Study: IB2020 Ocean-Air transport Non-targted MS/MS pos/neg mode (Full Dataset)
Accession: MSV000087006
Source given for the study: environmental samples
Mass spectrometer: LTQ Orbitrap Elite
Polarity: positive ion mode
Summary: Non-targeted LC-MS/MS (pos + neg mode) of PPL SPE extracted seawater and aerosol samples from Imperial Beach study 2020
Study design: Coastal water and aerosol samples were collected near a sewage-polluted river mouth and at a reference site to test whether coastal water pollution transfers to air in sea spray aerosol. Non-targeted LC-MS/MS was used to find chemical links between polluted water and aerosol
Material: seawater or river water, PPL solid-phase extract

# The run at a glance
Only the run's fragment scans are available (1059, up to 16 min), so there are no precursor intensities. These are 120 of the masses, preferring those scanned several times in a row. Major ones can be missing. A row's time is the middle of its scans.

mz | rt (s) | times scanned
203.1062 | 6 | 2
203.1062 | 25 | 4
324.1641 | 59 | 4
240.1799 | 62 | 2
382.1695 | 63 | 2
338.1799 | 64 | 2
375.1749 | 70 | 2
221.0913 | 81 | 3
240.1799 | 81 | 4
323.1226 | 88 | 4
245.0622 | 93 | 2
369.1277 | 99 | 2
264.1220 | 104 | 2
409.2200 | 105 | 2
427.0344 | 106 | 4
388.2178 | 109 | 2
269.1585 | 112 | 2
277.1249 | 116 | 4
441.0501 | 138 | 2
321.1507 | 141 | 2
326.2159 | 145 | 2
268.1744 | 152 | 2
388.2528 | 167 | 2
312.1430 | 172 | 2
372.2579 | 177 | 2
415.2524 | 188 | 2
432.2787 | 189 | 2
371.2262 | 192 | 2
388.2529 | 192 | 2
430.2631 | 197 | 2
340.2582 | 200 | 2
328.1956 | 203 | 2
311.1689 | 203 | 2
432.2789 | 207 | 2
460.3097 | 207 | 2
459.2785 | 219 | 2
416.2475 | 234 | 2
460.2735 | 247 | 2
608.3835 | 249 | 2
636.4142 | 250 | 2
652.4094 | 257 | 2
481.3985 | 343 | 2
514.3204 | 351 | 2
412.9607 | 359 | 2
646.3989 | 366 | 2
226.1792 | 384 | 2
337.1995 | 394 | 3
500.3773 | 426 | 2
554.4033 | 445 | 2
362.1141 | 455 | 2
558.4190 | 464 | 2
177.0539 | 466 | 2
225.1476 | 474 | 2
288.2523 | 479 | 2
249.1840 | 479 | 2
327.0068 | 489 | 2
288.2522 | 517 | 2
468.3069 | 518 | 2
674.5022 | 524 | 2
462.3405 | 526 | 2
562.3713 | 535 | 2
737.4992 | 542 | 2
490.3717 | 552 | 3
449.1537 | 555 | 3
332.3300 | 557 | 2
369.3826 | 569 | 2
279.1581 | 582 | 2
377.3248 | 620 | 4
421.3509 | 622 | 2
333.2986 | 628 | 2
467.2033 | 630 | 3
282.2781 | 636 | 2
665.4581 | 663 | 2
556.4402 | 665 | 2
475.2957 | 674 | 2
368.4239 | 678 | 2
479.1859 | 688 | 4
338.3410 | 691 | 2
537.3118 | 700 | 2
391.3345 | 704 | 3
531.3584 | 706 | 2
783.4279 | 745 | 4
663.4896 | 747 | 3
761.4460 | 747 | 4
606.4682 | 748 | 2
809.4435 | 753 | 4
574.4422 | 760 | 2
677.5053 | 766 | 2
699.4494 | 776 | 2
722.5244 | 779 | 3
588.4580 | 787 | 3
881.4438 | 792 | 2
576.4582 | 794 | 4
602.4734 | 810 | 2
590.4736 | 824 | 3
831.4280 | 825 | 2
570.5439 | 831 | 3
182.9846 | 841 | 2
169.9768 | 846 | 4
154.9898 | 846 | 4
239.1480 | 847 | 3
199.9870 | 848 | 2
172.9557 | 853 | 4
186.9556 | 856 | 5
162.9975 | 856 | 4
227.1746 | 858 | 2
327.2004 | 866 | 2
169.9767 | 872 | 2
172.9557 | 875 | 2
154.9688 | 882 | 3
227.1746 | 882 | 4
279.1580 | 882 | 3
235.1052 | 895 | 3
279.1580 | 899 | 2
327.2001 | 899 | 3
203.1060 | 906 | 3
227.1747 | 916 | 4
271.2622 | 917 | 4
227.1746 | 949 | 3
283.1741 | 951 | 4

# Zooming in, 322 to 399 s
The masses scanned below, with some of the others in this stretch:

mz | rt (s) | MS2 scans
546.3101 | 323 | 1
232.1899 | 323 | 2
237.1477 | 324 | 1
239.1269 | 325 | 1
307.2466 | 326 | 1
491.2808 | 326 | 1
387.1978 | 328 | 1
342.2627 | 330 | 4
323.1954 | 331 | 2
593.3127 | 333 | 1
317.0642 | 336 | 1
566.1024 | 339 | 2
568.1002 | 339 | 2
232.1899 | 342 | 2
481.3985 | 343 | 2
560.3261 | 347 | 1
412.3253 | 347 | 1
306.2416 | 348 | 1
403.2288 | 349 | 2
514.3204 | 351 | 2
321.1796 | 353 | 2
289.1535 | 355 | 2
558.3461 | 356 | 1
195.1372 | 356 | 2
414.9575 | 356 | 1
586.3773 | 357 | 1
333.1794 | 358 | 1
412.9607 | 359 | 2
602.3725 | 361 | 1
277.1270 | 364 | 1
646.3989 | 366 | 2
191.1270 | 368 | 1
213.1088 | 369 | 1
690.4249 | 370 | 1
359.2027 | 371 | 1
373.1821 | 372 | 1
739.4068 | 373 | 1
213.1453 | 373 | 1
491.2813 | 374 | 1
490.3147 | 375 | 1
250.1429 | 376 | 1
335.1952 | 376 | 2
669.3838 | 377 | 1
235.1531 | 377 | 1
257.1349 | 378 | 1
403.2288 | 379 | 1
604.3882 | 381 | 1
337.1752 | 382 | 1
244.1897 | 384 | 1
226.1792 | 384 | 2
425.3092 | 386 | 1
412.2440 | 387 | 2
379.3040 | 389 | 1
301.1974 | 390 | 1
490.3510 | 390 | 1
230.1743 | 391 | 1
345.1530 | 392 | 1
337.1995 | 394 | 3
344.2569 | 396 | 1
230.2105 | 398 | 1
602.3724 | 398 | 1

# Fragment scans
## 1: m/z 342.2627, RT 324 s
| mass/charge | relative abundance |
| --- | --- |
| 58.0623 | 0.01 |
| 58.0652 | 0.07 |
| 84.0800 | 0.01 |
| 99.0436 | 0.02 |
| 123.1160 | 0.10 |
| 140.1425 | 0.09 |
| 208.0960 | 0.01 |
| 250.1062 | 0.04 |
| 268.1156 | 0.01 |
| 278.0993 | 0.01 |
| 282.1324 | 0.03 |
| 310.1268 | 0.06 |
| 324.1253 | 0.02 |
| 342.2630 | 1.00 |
Tentative composition C19H36NO4+.
Annotated peaks:
58.0652 C3H8N+
84.0800 C5H10N+
99.0436 C5H7O2+
123.1160 C9H15+
140.1425 C9H18N+
342.2630 precursor

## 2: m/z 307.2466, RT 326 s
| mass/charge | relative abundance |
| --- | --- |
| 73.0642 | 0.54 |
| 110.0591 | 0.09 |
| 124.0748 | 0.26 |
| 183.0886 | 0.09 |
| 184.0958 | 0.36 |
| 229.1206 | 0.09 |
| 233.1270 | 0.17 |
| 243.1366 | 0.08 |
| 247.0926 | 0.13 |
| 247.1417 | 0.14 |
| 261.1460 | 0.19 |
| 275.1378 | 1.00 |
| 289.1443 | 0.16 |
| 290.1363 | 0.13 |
Tentative composition C16H35O5+. The call may need more than this one scan.

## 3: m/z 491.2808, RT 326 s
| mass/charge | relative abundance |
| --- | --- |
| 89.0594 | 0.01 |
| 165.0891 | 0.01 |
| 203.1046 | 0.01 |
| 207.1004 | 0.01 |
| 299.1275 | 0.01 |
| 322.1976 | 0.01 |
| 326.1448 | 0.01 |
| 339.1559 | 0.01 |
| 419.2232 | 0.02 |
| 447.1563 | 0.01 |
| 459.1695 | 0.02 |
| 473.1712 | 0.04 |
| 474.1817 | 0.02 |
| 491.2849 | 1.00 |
Low-mass fragments fit 89.0594 C4H9O2+.

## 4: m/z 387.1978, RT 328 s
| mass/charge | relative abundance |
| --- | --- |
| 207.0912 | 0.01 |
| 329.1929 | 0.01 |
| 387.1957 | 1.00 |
Likely formula C17H32O8 ([M+Na]+, ion C17H32NaO8+). Another ion of the same compound would help confirm this.
Annotated peaks:
329.1929 C17H29O6+
387.1957 precursor

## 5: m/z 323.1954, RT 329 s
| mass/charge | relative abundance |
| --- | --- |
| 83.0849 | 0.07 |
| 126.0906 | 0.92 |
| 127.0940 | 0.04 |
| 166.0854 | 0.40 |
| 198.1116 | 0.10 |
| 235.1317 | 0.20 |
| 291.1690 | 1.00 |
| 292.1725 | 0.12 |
The ion is C17H27N2O4+.
Annotated peaks:
83.0849 C6H11+
126.0906 C7H12NO+
166.0854 C9H12NO2+
198.1116 C10H16NO3+
235.1317 C14H19O3+ loss of C3H8N2O
291.1690 C16H23N2O3+ loss of CH4O

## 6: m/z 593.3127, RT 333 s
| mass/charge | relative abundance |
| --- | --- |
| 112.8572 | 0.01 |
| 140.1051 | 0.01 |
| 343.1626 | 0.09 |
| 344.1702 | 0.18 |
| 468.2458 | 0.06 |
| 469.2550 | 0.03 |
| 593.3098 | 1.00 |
The ion is C26H50NaO13+. Another ion of the same compound would help confirm this.

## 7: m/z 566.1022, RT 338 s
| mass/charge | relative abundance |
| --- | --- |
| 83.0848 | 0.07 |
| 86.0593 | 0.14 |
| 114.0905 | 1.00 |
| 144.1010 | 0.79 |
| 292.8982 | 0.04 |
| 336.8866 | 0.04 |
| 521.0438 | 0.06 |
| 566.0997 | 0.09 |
Low-mass fragments fit 144.1010 C7H14NO2+, 114.0905 C6H12NO+, 86.0593 C4H8NO+, 83.0848 C6H11+.

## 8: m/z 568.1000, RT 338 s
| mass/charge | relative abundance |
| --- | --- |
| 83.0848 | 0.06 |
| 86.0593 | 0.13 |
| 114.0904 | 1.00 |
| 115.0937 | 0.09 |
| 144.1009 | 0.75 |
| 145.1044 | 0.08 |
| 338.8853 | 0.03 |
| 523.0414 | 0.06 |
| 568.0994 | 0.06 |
Candidate ion formulas, none certain: C15H27N3O18P+ 0.12. Low-mass fragments fit 144.1009 C7H14NO2+, 114.0904 C6H12NO+, 86.0593 C4H8NO+, 83.0848 C6H11+.

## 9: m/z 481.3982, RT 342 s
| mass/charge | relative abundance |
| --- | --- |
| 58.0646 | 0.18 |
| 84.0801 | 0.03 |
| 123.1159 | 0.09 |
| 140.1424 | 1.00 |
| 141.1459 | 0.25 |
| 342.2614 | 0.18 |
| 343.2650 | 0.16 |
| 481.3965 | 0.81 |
Likely formula C28H52N2O4 ([M+H]+, ion C28H53N2O4+). Likely class: Fatty Acyls.
Annotated peaks:
58.0646 C3H8N+
123.1159 C9H15+
140.1424 C9H18N+
342.2614 C19H36NO4+
481.3965 precursor

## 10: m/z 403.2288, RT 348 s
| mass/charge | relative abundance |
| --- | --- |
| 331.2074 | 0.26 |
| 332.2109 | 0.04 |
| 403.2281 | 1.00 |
Likely formula C18H36O8 ([M+Na]+, ion C18H36NaO8+).
Annotated peaks:
331.2074 C15H32NaO6+ loss of C3H4O2
403.2281 precursor

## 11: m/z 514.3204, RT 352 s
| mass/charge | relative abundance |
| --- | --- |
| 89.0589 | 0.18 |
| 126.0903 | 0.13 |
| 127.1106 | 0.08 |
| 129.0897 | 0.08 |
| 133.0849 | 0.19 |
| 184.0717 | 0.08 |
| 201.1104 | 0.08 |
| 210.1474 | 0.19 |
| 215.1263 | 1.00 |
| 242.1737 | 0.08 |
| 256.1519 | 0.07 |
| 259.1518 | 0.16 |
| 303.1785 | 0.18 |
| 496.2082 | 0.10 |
Likely formula C23H44O11 ([M+NH4]+, ion C23H48NO11+).
Annotated peaks:
89.0589 C4H9O2+
127.1106 C8H15O+
129.0897 C7H13O2+
133.0849 C6H13O3+
201.1104 C10H17O4+
210.1474 C12H20NO2+
215.1263 C11H19O4+
242.1737 C13H24NO3+
256.1519 C13H22NO4+
259.1518 C13H23O5+
Chance of each structure for C23H44O11 [M+NH4]+:
O=C(O)CCCCCCCC(=O)OCCOCCOCCOCCOCCOCCOCCO (in silico): 0.07
O=C(CCCCCCCC(=O)OCCOCCOCCOCCO)OCCOCCOCCO (in silico): 0.03
other: 0.90

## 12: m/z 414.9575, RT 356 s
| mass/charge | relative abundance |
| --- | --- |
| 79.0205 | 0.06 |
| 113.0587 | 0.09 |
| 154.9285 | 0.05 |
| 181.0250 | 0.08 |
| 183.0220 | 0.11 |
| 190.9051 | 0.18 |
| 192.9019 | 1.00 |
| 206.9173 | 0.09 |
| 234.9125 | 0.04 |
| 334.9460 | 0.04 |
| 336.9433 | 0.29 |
Reads as inorganic or metal-containing ion.

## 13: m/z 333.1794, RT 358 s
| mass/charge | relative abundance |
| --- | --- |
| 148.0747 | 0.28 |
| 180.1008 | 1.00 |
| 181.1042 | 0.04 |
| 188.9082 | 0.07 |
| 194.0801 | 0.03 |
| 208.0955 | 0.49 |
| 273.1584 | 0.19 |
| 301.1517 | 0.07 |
Likely formula C18H24N2O4 ([M+H]+, ion C18H25N2O4+).
Annotated peaks:
148.0747 C9H10NO+
180.1008 C10H14NO2+
208.0955 C11H14NO3+
273.1584 C16H21N2O2+ loss of C2H4O2
301.1517 C17H21N2O3+ loss of CH4O

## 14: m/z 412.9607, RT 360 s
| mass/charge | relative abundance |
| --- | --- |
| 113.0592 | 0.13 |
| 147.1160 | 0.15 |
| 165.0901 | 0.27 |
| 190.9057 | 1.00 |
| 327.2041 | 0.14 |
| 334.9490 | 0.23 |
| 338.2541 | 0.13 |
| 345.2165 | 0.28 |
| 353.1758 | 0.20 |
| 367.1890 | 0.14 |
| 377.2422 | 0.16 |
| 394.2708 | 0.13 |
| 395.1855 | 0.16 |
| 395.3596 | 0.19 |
Reads as inorganic or metal-containing ion. A better scan would help confirm this.

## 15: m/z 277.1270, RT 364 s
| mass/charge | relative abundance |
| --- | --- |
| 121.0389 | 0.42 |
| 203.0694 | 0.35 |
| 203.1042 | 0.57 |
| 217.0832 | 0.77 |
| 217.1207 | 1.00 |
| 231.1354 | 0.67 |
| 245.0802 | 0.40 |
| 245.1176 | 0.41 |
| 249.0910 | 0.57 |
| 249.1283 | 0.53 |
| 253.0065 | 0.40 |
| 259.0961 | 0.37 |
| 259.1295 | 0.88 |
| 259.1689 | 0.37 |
Tentative composition C12H21O7+. A better scan would help confirm this.

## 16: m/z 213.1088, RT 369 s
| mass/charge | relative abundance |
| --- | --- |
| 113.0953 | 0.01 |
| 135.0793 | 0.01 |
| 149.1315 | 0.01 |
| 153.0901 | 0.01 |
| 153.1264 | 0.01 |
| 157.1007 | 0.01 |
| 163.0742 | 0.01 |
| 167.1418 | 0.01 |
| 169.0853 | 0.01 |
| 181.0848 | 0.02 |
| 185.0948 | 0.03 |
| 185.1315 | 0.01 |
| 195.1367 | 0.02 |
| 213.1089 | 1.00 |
The ion is C9H18NaO4+. Another ion of the same compound would help confirm this.

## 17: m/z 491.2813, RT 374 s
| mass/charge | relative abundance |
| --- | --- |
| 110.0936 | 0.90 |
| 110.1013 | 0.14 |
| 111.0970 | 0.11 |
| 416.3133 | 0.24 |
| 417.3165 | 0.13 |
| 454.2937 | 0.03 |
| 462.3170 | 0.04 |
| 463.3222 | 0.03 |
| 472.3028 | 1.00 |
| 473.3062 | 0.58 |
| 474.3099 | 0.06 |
Tentative composition C24H43O10+. A better scan would help confirm this. Some main peaks are unassigned, so the spectrum may be mixed.

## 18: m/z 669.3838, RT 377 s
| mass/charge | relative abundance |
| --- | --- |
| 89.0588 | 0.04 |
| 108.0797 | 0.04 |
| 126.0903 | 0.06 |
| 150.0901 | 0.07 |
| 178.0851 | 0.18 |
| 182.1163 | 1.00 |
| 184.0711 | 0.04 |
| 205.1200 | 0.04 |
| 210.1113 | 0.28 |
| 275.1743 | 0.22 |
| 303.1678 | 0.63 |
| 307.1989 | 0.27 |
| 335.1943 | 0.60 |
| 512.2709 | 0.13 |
Tentative composition C36H53N4O8+.
Annotated peaks:
108.0797 C7H10N+
126.0903 C7H12NO+
150.0901 C9H12NO+
178.0851 C10H12NO2+
182.1163 C10H16NO2+
210.1113 C11H16NO3+
275.1743 C16H23N2O2+
303.1678 C17H23N2O3+
307.1989 C17H27N2O3+
335.1943 C18H27N2O4+
512.2709 C28H38N3O6+

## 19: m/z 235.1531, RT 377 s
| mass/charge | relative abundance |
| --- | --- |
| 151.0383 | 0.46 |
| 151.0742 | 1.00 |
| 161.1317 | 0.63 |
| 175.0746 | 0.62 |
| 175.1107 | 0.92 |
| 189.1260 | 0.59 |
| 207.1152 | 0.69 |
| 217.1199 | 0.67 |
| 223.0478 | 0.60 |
Tentative composition C11H23O5+. A better scan would help confirm this.

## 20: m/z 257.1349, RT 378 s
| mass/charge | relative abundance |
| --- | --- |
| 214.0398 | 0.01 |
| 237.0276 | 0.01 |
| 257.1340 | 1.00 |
Tentative composition C11H22NaO5+. Another ion of the same compound would help confirm this.

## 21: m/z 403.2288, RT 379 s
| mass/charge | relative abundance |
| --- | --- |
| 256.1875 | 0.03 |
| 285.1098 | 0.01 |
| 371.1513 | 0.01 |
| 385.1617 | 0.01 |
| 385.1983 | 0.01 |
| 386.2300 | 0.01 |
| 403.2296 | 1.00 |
Tentative composition C18H36NaO8+. A better scan would help confirm this.

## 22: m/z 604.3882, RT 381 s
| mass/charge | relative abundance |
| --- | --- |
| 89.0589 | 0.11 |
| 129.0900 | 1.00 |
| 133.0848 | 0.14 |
Likely formula C27H54O13 ([M+NH4]+, ion C27H58NO13+).
Annotated peaks:
89.0589 C4H9O2+
129.0900 C7H13O2+
133.0848 C6H13O3+
Chance of each structure for C27H54O13 [M+NH4]+:
CCC(C)C(=O)OCCOCCOCCOCCOCCOCCOCCOCCOCCOCCOCCO: 0.23
CC(C)CC(=O)OCCOCCOCCOCCOCCOCCOCCOCCOCCOCCOCCO (in silico): 0.06
CCCCC(=O)OCCOCCOCCOCCOCCOCCOCCOCCOCCOCCOCCO (in silico): 0.05
other: 0.66

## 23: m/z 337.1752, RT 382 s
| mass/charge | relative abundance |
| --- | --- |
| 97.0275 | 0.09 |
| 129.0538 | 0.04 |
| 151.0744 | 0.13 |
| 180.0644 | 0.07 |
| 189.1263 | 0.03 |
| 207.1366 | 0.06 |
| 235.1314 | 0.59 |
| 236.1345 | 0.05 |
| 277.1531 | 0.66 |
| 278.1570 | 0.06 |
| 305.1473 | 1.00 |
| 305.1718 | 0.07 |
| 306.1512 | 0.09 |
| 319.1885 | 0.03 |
Tentative composition C17H25N2O5+. A better scan would help confirm this.
Annotated peaks:
97.0275 C5H5O2+
129.0538 C6H9O3+
151.0744 C9H11O2+
180.0644 C9H10NO3+
207.1366 C13H19O2+
235.1314 C14H19O3+
277.1531 C15H21N2O3+ loss of C2H4O2
305.1473 C16H21N2O4+ loss of CH4O

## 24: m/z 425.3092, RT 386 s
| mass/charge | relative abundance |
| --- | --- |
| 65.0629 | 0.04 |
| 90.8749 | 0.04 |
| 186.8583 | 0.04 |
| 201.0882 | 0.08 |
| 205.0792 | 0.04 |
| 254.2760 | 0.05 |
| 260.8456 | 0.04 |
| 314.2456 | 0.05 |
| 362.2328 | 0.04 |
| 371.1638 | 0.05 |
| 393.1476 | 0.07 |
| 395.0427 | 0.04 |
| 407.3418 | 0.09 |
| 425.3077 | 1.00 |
The ion is C21H45O8+. A better scan would help confirm this.

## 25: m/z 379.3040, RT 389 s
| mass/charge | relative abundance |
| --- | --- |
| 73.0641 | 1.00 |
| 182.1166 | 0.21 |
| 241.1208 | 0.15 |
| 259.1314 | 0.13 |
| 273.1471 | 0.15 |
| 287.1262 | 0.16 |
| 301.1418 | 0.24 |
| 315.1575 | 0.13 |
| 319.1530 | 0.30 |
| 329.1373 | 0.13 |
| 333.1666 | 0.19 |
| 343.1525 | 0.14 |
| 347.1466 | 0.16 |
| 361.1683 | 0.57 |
Low-mass fragments fit 73.0641 C4H9O+.

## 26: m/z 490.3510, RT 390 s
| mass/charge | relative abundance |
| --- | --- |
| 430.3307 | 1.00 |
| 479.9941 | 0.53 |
The ion is C29H48NO5+. A better scan would help confirm this.

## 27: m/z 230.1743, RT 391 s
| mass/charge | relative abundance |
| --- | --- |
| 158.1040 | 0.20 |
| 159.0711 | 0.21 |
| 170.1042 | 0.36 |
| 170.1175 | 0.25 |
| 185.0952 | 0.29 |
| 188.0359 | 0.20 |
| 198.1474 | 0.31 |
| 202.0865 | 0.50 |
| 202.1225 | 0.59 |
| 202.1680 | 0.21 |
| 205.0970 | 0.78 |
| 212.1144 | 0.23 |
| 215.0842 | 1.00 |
Likely formula C12H23NO3 ([M+H]+, ion C12H24NO3+).

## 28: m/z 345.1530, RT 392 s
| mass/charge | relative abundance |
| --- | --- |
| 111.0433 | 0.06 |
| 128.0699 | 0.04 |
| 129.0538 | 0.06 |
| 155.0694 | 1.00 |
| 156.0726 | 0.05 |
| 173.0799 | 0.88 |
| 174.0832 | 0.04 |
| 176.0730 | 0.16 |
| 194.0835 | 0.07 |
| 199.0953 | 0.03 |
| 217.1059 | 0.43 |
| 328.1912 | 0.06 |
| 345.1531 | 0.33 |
The ion is C16H25O8+.
Annotated peaks:
111.0433 C6H7O2+
129.0538 C6H9O3+
155.0694 C8H11O3+
173.0799 C8H13O4+
217.1059 C10H17O5+
345.1531 precursor

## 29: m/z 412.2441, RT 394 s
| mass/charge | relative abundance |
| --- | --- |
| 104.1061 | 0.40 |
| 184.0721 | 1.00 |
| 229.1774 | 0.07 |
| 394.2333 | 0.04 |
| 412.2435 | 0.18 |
The ion is C18H39NO7P+.
Annotated peaks:
104.1061 C5H14NO+
184.0721 C5H15NO4P+
229.1774 C13H25O3+
412.2435 precursor

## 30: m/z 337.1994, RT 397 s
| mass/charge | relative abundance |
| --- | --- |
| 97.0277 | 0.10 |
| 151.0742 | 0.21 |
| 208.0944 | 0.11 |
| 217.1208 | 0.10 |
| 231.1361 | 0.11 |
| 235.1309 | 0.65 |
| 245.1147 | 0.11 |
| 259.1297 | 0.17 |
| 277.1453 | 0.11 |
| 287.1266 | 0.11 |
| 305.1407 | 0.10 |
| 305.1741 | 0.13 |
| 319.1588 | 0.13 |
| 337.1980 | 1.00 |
Likely formula C19H28O5 ([M+H]+, ion C19H29O5+). A better scan would help confirm this.
Annotated peaks:
97.0277 C5H5O2+
151.0742 C9H11O2+
217.1208 C14H17O2+
231.1361 C15H19O2+
235.1309 C14H19O3+
337.1980 precursor

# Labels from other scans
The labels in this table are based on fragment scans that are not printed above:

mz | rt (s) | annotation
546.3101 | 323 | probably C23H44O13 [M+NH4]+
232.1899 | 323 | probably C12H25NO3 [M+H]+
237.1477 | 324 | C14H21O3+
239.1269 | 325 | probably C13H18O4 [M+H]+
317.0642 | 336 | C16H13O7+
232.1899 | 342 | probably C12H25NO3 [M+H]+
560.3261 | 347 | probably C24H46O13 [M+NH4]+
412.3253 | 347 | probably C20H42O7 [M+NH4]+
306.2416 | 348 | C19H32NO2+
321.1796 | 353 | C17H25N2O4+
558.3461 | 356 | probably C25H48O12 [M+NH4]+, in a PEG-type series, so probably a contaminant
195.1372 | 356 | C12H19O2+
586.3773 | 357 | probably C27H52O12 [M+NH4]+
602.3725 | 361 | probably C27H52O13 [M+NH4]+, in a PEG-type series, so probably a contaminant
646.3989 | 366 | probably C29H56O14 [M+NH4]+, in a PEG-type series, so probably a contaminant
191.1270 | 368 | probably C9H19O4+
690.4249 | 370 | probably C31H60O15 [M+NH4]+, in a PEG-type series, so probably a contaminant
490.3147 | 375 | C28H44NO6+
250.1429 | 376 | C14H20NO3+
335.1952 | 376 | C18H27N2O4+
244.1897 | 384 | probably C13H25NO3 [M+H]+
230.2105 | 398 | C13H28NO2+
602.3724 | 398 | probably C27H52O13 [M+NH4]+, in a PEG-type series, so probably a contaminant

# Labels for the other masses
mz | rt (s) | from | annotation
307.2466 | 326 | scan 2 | tentatively C16H35O5+
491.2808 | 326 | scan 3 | not assigned
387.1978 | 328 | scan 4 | probably C17H32O8 [M+Na]+
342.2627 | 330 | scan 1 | tentatively C19H36NO4+
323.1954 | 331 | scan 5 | C17H27N2O4+
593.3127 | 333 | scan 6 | probably C26H50NaO13+
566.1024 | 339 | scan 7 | not assigned
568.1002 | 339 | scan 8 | not assigned
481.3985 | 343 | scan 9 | probably C28H52N2O4 [M+H]+
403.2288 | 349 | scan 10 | probably C18H36O8 [M+Na]+
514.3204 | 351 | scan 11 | probably C23H44O11 [M+NH4]+, in a PEG-type series, so probably a contaminant
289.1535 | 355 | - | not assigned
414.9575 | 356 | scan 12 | probably an inorganic or metal-containing ion
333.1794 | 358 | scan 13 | probably C18H24N2O4 [M+H]+
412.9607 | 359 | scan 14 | probably an inorganic or metal-containing ion
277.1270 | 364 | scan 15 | tentatively C12H21O7+
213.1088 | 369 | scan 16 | probably C9H18NaO4+
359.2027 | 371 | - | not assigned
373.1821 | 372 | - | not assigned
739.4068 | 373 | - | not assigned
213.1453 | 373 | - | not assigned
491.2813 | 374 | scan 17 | tentatively C24H43O10+ (the spectrum may be mixed)
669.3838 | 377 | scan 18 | tentatively C36H53N4O8+
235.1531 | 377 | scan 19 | tentatively C11H23O5+
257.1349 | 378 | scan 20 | tentatively C11H22NaO5+
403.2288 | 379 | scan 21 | tentatively C18H36NaO8+
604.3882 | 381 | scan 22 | probably C27H54O13 [M+NH4]+
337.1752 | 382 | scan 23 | tentatively C17H25N2O5+
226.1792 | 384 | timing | probably [M+H-H2O]+ of the molecule that gives 244.1897 (C13H25NO3)
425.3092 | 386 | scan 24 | probably C21H45O8+
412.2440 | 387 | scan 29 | C18H39NO7P+
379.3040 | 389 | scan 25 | not assigned
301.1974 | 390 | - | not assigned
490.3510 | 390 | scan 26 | probably C29H48NO5+
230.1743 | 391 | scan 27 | probably C12H23NO3 [M+H]+
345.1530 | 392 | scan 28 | C16H25O8+
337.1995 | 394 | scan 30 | probably C19H28O5 [M+H]+
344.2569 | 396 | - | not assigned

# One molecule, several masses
- At 384 s, 2 masses probably come from one molecule, C13H25NO3: 244.1897 [M+H]+ and 226.1792 [M+H-H2O]+.